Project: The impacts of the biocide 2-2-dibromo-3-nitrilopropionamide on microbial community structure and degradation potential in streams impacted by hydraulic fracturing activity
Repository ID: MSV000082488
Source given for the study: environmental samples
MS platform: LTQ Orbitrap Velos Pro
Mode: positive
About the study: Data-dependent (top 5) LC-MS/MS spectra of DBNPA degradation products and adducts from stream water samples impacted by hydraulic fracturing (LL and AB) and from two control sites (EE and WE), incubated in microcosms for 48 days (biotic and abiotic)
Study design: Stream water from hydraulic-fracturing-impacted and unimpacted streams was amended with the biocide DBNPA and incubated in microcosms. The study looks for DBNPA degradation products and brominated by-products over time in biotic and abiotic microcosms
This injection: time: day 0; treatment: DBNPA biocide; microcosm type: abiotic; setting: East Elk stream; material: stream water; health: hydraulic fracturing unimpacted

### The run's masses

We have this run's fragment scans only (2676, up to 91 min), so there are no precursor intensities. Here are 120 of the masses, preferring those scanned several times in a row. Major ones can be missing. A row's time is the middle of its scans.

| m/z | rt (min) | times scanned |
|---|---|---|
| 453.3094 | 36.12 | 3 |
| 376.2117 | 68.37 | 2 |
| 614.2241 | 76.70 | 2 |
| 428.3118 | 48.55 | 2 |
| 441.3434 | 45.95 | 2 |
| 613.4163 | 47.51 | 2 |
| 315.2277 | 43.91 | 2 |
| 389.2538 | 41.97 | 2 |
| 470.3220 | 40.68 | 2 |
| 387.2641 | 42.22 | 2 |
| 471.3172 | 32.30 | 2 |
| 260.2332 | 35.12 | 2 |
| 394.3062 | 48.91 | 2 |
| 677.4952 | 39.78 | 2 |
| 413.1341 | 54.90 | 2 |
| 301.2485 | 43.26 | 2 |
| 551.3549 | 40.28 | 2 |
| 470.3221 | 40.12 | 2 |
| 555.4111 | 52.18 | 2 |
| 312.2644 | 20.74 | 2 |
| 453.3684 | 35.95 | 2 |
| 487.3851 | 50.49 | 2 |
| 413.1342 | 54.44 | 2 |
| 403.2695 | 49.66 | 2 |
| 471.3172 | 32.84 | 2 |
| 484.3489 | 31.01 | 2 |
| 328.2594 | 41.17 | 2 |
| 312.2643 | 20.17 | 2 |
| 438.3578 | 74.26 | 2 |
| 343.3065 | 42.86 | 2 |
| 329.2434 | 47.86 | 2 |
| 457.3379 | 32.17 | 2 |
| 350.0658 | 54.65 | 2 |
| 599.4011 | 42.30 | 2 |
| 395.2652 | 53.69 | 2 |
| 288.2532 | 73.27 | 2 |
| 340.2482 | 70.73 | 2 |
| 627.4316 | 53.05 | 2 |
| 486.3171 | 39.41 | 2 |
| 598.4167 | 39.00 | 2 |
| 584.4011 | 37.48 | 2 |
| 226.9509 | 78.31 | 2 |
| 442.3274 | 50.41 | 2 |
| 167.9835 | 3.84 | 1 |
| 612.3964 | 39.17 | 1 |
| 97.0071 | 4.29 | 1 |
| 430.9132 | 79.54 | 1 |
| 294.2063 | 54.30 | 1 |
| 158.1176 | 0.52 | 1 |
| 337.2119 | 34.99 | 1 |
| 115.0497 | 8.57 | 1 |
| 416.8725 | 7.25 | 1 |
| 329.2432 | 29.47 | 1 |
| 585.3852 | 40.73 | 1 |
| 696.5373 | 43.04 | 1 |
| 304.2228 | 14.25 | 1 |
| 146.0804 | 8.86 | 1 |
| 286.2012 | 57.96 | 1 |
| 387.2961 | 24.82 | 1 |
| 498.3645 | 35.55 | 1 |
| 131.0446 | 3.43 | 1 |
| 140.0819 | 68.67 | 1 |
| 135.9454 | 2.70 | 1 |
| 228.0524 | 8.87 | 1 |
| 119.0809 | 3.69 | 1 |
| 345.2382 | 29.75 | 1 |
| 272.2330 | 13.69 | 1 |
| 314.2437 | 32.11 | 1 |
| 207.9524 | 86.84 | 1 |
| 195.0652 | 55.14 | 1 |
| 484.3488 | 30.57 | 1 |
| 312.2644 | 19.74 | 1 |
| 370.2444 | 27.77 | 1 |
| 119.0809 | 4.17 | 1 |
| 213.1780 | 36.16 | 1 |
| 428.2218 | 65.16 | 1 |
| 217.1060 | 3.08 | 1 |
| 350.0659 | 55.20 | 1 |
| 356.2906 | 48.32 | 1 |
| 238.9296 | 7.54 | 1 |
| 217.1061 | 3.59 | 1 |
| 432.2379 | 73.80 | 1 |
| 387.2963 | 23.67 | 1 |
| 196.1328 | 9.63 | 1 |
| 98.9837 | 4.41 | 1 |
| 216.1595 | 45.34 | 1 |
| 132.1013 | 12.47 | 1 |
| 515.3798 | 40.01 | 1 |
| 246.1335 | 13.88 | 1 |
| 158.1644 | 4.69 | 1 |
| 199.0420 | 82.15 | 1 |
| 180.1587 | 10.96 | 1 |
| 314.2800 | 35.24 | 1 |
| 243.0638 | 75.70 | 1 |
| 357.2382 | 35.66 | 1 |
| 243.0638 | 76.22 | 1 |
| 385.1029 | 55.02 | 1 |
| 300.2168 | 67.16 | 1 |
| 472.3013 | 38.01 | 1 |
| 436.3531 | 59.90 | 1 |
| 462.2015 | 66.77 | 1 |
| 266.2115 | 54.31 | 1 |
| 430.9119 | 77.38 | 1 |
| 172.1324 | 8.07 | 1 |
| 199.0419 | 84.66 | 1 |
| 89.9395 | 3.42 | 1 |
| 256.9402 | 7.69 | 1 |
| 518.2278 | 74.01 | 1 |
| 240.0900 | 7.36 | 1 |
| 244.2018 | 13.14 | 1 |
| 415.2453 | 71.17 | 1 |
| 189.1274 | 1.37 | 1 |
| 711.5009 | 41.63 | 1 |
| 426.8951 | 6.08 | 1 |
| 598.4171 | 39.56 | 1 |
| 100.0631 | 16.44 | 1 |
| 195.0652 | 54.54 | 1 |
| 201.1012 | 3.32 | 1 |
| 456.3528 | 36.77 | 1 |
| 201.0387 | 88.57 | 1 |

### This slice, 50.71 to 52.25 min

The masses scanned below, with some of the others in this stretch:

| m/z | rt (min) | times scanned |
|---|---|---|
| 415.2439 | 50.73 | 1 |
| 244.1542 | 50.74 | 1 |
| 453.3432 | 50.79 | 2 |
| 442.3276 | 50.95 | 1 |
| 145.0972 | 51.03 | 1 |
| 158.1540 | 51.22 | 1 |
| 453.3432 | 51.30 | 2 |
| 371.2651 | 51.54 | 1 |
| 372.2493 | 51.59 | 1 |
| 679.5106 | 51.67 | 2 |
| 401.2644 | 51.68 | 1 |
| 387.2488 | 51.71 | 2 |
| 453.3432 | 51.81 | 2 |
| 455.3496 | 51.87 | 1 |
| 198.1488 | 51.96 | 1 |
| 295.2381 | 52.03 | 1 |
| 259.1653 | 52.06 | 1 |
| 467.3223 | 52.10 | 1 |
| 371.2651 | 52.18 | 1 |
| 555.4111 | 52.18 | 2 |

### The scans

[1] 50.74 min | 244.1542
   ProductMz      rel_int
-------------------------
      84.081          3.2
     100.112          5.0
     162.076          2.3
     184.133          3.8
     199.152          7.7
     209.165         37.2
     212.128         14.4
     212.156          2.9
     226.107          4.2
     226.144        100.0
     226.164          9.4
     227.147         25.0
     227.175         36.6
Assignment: Ion formula probably C12H22NO4+. Estimated probability 0.74.
Peaks:
226.144 C12H20NO3+ (H2O lost)
212.128 C11H18NO3+ (CH4O lost)
100.112 C6H14N+

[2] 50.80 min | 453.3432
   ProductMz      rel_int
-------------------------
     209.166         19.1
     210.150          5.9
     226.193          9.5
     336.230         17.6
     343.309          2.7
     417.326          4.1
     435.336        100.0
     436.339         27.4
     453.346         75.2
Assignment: [M+H]+ of C24H44N4O4; best candidate, uncertain: O=C1CCCCC(=O)NCCCCCCNC(=O)CCCCC(=O)NCCCCCCN1. Estimated probability 0.65.
Peaks:
453.346 precursor
435.336 C24H43N4O3+ (H2O lost)
210.150 C12H20NO2+
209.166 C12H21N2O+
Possible structures for C24H44N4O4 [M+H]+ (probability):
O=C1CCCCC(=O)NCCCCCCNC(=O)CCCCC(=O)NCCCCCCN1 (65%)
O=C1CCCCCNC(=O)CCCCCNC(=O)CCCCCNC(=O)CCCCCN1 (8%)
other (27%)

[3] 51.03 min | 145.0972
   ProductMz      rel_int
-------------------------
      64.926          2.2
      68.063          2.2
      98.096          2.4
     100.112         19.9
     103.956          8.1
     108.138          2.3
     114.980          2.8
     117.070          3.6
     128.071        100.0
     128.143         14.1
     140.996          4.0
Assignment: [M+H]+ of C6H12N2O2; best candidate, uncertain: Adipamide, NC(=O)CCCCC(N)=O. Estimated probability 0.65.
Peaks:
128.071 C6H10NO2+ (NH3 lost)
Possible structures for C6H12N2O2 [M+H]+ (probability):
Adipamide, NC(=O)CCCCC(N)=O (65%)
other (35%)

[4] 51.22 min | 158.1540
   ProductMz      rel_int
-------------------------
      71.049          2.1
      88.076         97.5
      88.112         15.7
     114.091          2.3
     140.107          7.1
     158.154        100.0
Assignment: Ion formula probably C9H20NO+. The call may need more than this one scan. Estimated probability 0.66.
Peaks:
158.154 precursor
88.112 C5H14N+ (C4H6O lost)
88.076 C4H10NO+ (C5H10 lost)

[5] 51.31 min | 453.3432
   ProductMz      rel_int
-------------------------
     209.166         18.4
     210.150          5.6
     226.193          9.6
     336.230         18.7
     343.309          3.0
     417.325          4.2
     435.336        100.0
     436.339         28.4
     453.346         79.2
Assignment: [M+H]+ of C24H44N4O4; best candidate, uncertain: O=C1CCCCC(=O)NCCCCCCNC(=O)CCCCC(=O)NCCCCCCN1. Estimated probability 0.65. Likely class: Lactams.
Peaks:
453.346 precursor
435.336 C24H43N4O3+ (H2O lost)
417.325 C24H41N4O2+ (2 H2O lost)
210.150 C12H20NO2+
209.166 C12H21N2O+
Possible structures for C24H44N4O4 [M+H]+ (probability):
O=C1CCCCC(=O)NCCCCCCNC(=O)CCCCC(=O)NCCCCCCN1 (65%)
O=C1CCCCCNC(=O)CCCCCNC(=O)CCCCCNC(=O)CCCCCN1 (8%)
other (27%)

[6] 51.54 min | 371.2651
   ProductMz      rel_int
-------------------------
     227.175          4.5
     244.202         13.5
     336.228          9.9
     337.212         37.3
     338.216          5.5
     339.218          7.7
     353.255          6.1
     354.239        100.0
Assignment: Tentatively N'-[6-[(6-amino-6-oxohexanoyl)amino]hexyl]hexanediamide, NC(=O)CCCCC(=O)NCCCCCCNC(=O)CCCCC(N)=O or a related isomer (C18H34N4O4, [M+H]+). Estimated probability 0.50.
Peaks:
354.239 C18H32N3O4+ (NH3 lost)
353.255 C18H33N4O3+ (H2O lost)
336.228 C18H30N3O3+ (H2O + NH3 lost)
244.202 C12H26N3O2+
227.175 C12H23N2O2+
Possible structures for C18H34N4O4 [M+H]+ (probability):
N'-[6-[(6-amino-6-oxohexanoyl)amino]hexyl]hexanediamide, NC(=O)CCCCC(=O)NCCCCCCNC(=O)CCCCC(N)=O (23%)
other (77%)

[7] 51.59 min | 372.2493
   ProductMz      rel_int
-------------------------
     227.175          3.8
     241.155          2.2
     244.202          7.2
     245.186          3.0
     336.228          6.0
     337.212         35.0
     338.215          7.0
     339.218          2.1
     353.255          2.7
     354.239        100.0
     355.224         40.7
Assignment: Ion C18H34N3O5+, likely [M+H]+ of C18H33N3O5; structure open. Estimated probability 0.78.
Peaks:
355.224 C18H31N2O5+ (NH3 lost)
354.239 C18H32N3O4+ (H2O lost)
337.212 C18H29N2O4+ (H2O + NH3 lost)
336.228 C18H30N3O3+ (2 H2O lost)
244.202 C12H26N3O2+

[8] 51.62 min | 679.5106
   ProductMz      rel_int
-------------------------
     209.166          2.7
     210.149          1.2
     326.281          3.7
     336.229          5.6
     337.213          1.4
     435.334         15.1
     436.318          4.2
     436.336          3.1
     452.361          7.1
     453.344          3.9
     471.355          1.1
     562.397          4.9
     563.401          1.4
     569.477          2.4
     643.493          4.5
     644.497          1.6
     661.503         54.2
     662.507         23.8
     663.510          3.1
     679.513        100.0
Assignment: Ion C36H67N6O6+, likely [M+H]+ of C36H66N6O6; structure open. Estimated probability 0.75.
Peaks:
679.513 precursor
661.503 C36H65N6O5+ (H2O lost)
643.493 C36H63N6O4+ (2 H2O lost)
562.397 C30H52N5O5+
453.344 C24H45N4O4+
452.361 C24H46N5O3+
436.318 C24H42N3O4+
435.334 C24H43N4O3+
336.229 C18H30N3O3+
326.281 C18H36N3O2+
209.166 C12H21N2O+
Possible structures for C36H66N6O6 [M+H]+ (probability):
O=C1CCCCC(=O)NCCCCCCNC(=O)CCCCC(=O)NCCCCCCNC(=O)CCCCC(=O)NCCCCCCN1 (17%)
other (83%)

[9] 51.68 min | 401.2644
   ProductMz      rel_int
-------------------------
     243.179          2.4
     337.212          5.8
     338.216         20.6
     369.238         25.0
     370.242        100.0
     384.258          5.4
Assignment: Ion formula probably C20H37N2O6+. Some main peaks are unassigned, so the spectrum may be mixed.

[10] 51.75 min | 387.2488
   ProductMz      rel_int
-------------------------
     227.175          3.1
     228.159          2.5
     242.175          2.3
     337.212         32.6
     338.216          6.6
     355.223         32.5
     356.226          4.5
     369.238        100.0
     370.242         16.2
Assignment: Ion C19H35N2O6+, likely [M+H]+ of C19H34N2O6; structure open. Estimated probability 0.99.
Peaks:
369.238 C19H33N2O5+ (H2O lost)
355.223 C18H31N2O5+ (CH4O lost)
337.212 C18H29N2O4+
Possible structures for C19H34N2O6 [M+H]+ (probability):
COC(=O)CCCCC(=O)NCCCCCCNC(=O)CCCCC(=O)O (in silico) (14%)
other (86%)

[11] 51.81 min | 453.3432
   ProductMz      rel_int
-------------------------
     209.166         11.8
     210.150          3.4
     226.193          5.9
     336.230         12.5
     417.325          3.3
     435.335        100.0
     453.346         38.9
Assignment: [M+H]+ of C24H44N4O4; best candidate, uncertain: O=C1CCCCC(=O)NCCCCCCNC(=O)CCCCC(=O)NCCCCCCN1. Estimated probability 0.64.
Peaks:
453.346 precursor
435.335 C24H43N4O3+ (H2O lost)
209.166 C12H21N2O+
Possible structures for C24H44N4O4 [M+H]+ (probability):
O=C1CCCCC(=O)NCCCCCCNC(=O)CCCCC(=O)NCCCCCCN1 (64%)
O=C1CCCCCNC(=O)CCCCCNC(=O)CCCCCNC(=O)CCCCCN1 (8%)
other (28%)

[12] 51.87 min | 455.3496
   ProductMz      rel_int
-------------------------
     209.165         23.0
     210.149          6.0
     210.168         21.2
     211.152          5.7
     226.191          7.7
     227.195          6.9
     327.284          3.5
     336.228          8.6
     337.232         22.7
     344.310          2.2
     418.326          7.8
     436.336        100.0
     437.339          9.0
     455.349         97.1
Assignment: Ion formula probably C24H45N4O4+. The selected precursor is its M+2 isotope peak.

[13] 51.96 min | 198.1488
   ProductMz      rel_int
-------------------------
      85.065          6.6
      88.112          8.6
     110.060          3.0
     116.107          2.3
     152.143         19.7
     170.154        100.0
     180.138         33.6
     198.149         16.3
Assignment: The ion is C11H20NO2+. Estimated probability 0.99.
Peaks:
198.149 precursor
180.138 C11H18NO+ (H2O lost)
170.154 C10H20NO+ (CO lost)
152.143 C10H18N+ (CH2O2 lost)
88.112 C5H14N+
85.065 C5H9O+

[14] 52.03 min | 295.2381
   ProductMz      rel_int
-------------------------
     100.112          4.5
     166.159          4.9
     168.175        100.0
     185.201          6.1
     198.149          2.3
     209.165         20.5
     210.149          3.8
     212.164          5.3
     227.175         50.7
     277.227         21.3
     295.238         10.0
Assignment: The ion is C17H31N2O2+. Estimated probability 0.98.
Peaks:
295.238 precursor
277.227 C17H29N2O+ (H2O lost)
227.175 C12H23N2O2+ (C5H8 lost)
212.164 C12H22NO2+ (C5H9N lost)
209.165 C12H21N2O+ (C5H10O lost)
185.201 C11H25N2+
168.175 C11H22N+
166.159 C11H20N+
100.112 C6H14N+

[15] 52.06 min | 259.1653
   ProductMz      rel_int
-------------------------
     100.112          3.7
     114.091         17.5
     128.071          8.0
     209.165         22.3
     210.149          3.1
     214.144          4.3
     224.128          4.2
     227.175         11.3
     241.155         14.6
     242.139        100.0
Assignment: Ion C12H23N2O4+, likely [M+H]+ of C12H22N2O4; structure open. Estimated probability 0.93.
Peaks:
242.139 C12H20NO4+ (NH3 lost)
241.155 C12H21N2O3+ (H2O lost)
224.128 C12H18NO3+ (H2O + NH3 lost)
214.144 C11H20NO3+ (CH3NO lost)
128.071 C6H10NO2+
114.091 C6H12NO+
Possible structures for C12H22N2O4 [M+H]+ (probability):
NC(=O)CCCCC(=O)NCCCCCC(=O)O (in silico) (12%)
other (88%)

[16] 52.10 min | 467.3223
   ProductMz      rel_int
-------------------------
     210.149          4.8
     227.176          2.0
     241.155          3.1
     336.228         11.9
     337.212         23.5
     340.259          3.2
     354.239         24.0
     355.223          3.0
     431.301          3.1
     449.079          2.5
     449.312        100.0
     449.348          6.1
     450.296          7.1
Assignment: The ion is C24H43N4O5+. Estimated probability 0.99.
Peaks:
450.296 C24H40N3O5+ (NH3 lost)
449.312 C24H41N4O4+ (H2O lost)
354.239 C18H32N3O4+
337.212 C18H29N2O4+
336.228 C18H30N3O3+
210.149 C12H20NO2+

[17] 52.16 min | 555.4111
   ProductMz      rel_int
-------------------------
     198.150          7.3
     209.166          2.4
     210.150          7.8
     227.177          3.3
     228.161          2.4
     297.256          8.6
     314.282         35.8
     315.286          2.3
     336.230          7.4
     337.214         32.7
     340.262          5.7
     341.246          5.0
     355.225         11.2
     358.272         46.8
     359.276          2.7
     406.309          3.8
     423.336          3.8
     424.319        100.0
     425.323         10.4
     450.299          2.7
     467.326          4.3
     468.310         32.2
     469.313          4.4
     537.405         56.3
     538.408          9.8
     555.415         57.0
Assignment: Ion C29H55N4O6+, likely [M+H]+ of C29H54N4O6; structure open. Estimated probability 0.98.
Peaks:
555.415 precursor
537.405 C29H53N4O5+ (H2O lost)
468.310 C24H42N3O6+ (C5H13N lost)
467.326 C24H43N4O5+ (C5H12O lost)
355.225 C18H31N2O5+
341.246 C18H33N2O4+
337.214 C18H29N2O4+
297.256 C17H33N2O2+
210.150 C12H20NO2+
198.150 C11H20NO2+

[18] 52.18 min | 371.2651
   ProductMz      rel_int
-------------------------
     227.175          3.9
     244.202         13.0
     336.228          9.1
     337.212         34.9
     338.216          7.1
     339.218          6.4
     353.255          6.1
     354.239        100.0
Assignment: Tentatively N'-[6-[(6-amino-6-oxohexanoyl)amino]hexyl]hexanediamide, NC(=O)CCCCC(=O)NCCCCCCNC(=O)CCCCC(N)=O or a related isomer (C18H34N4O4, [M+H]+). Estimated probability 0.50.
Peaks:
354.239 C18H32N3O4+ (NH3 lost)
353.255 C18H33N4O3+ (H2O lost)
336.228 C18H30N3O3+ (H2O + NH3 lost)
244.202 C12H26N3O2+
Possible structures for C18H34N4O4 [M+H]+ (probability):
N'-[6-[(6-amino-6-oxohexanoyl)amino]hexyl]hexanediamide, NC(=O)CCCCC(=O)NCCCCCCNC(=O)CCCCC(N)=O (23%)
other (77%)

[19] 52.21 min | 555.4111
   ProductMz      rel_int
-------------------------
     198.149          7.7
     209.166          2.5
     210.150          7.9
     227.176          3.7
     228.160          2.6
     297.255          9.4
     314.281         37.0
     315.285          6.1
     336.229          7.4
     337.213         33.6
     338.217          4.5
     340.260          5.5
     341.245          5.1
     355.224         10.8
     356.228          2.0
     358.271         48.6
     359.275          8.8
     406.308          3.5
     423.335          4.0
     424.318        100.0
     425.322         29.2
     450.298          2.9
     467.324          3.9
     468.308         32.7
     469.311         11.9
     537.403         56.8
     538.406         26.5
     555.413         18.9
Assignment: Ion C29H55N4O6+, likely [M+H]+ of C29H54N4O6; structure open. Estimated probability 0.98.
Peaks:
555.413 precursor
537.403 C29H53N4O5+ (H2O lost)
468.308 C24H42N3O6+ (C5H13N lost)
358.271 C18H36N3O4+
355.224 C18H31N2O5+
341.245 C18H33N2O4+
340.260 C18H34N3O3+
337.213 C18H29N2O4+
336.229 C18H30N3O3+
314.281 C17H36N3O2+
297.255 C17H33N2O2+
210.150 C12H20NO2+
198.149 C11H20NO2+

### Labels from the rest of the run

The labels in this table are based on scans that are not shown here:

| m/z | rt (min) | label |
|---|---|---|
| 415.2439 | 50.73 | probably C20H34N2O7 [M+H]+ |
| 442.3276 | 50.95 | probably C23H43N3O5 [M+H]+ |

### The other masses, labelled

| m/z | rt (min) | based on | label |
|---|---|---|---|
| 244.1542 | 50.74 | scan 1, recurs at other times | tentatively C12H22NO4+ (perhaps background, or a peak's tail) |
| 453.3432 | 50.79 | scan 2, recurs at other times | tentatively O=C1CCCCC(=O)NCCCCCCNC(=O)CCCCC(=O)NCCCCCCN1, C24H44N4O4 [M+H]+, usually a lab contaminant (perhaps background, or a peak's tail) |
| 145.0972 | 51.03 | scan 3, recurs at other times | tentatively Adipamide, C6H12N2O2 [M+H]+ (perhaps background, or a peak's tail) |
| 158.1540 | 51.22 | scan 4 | tentatively C9H20NO+ |
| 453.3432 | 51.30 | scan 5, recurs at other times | tentatively O=C1CCCCC(=O)NCCCCCCNC(=O)CCCCC(=O)NCCCCCCN1, C24H44N4O4 [M+H]+, usually a lab contaminant (perhaps background, or a peak's tail) |
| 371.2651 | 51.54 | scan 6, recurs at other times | tentatively N'-[6-[(6-amino-6-oxohexanoyl)amino]hexyl]hexanediamide or an isomer, C18H34N4O4 [M+H]+, usually a lab contaminant (perhaps background, or a peak's tail) |
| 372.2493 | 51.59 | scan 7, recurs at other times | probably C18H33N3O5 [M+H]+ (perhaps background, or a peak's tail) |
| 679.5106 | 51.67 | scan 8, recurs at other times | probably C36H66N6O6 [M+H]+ (perhaps background, or a peak's tail) |
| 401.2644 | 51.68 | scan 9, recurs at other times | tentatively C20H37N2O6+ (the spectrum may be mixed) (perhaps background, or a peak's tail) |
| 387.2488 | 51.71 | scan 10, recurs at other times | probably C19H34N2O6 [M+H]+ (perhaps background, or a peak's tail) |
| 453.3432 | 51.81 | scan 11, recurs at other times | tentatively O=C1CCCCC(=O)NCCCCCCNC(=O)CCCCC(=O)NCCCCCCN1, C24H44N4O4 [M+H]+, usually a lab contaminant (perhaps background, or a peak's tail) |
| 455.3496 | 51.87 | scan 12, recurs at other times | perhaps an isotope peak of C24H45N4O4+ (perhaps background, or a peak's tail) |
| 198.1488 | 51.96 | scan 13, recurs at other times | C11H20NO2+ (perhaps background, or a peak's tail) |
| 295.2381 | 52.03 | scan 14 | C17H31N2O2+ |
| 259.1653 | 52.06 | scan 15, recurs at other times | probably C12H22N2O4 [M+H]+ (perhaps background, or a peak's tail) |
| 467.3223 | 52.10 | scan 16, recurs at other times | C24H43N4O5+ (perhaps background, or a peak's tail) |
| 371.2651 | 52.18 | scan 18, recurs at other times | tentatively N'-[6-[(6-amino-6-oxohexanoyl)amino]hexyl]hexanediamide or an isomer, C18H34N4O4 [M+H]+, usually a lab contaminant (perhaps background, or a peak's tail) |
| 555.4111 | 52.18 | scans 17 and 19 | probably C29H54N4O6 [M+H]+ |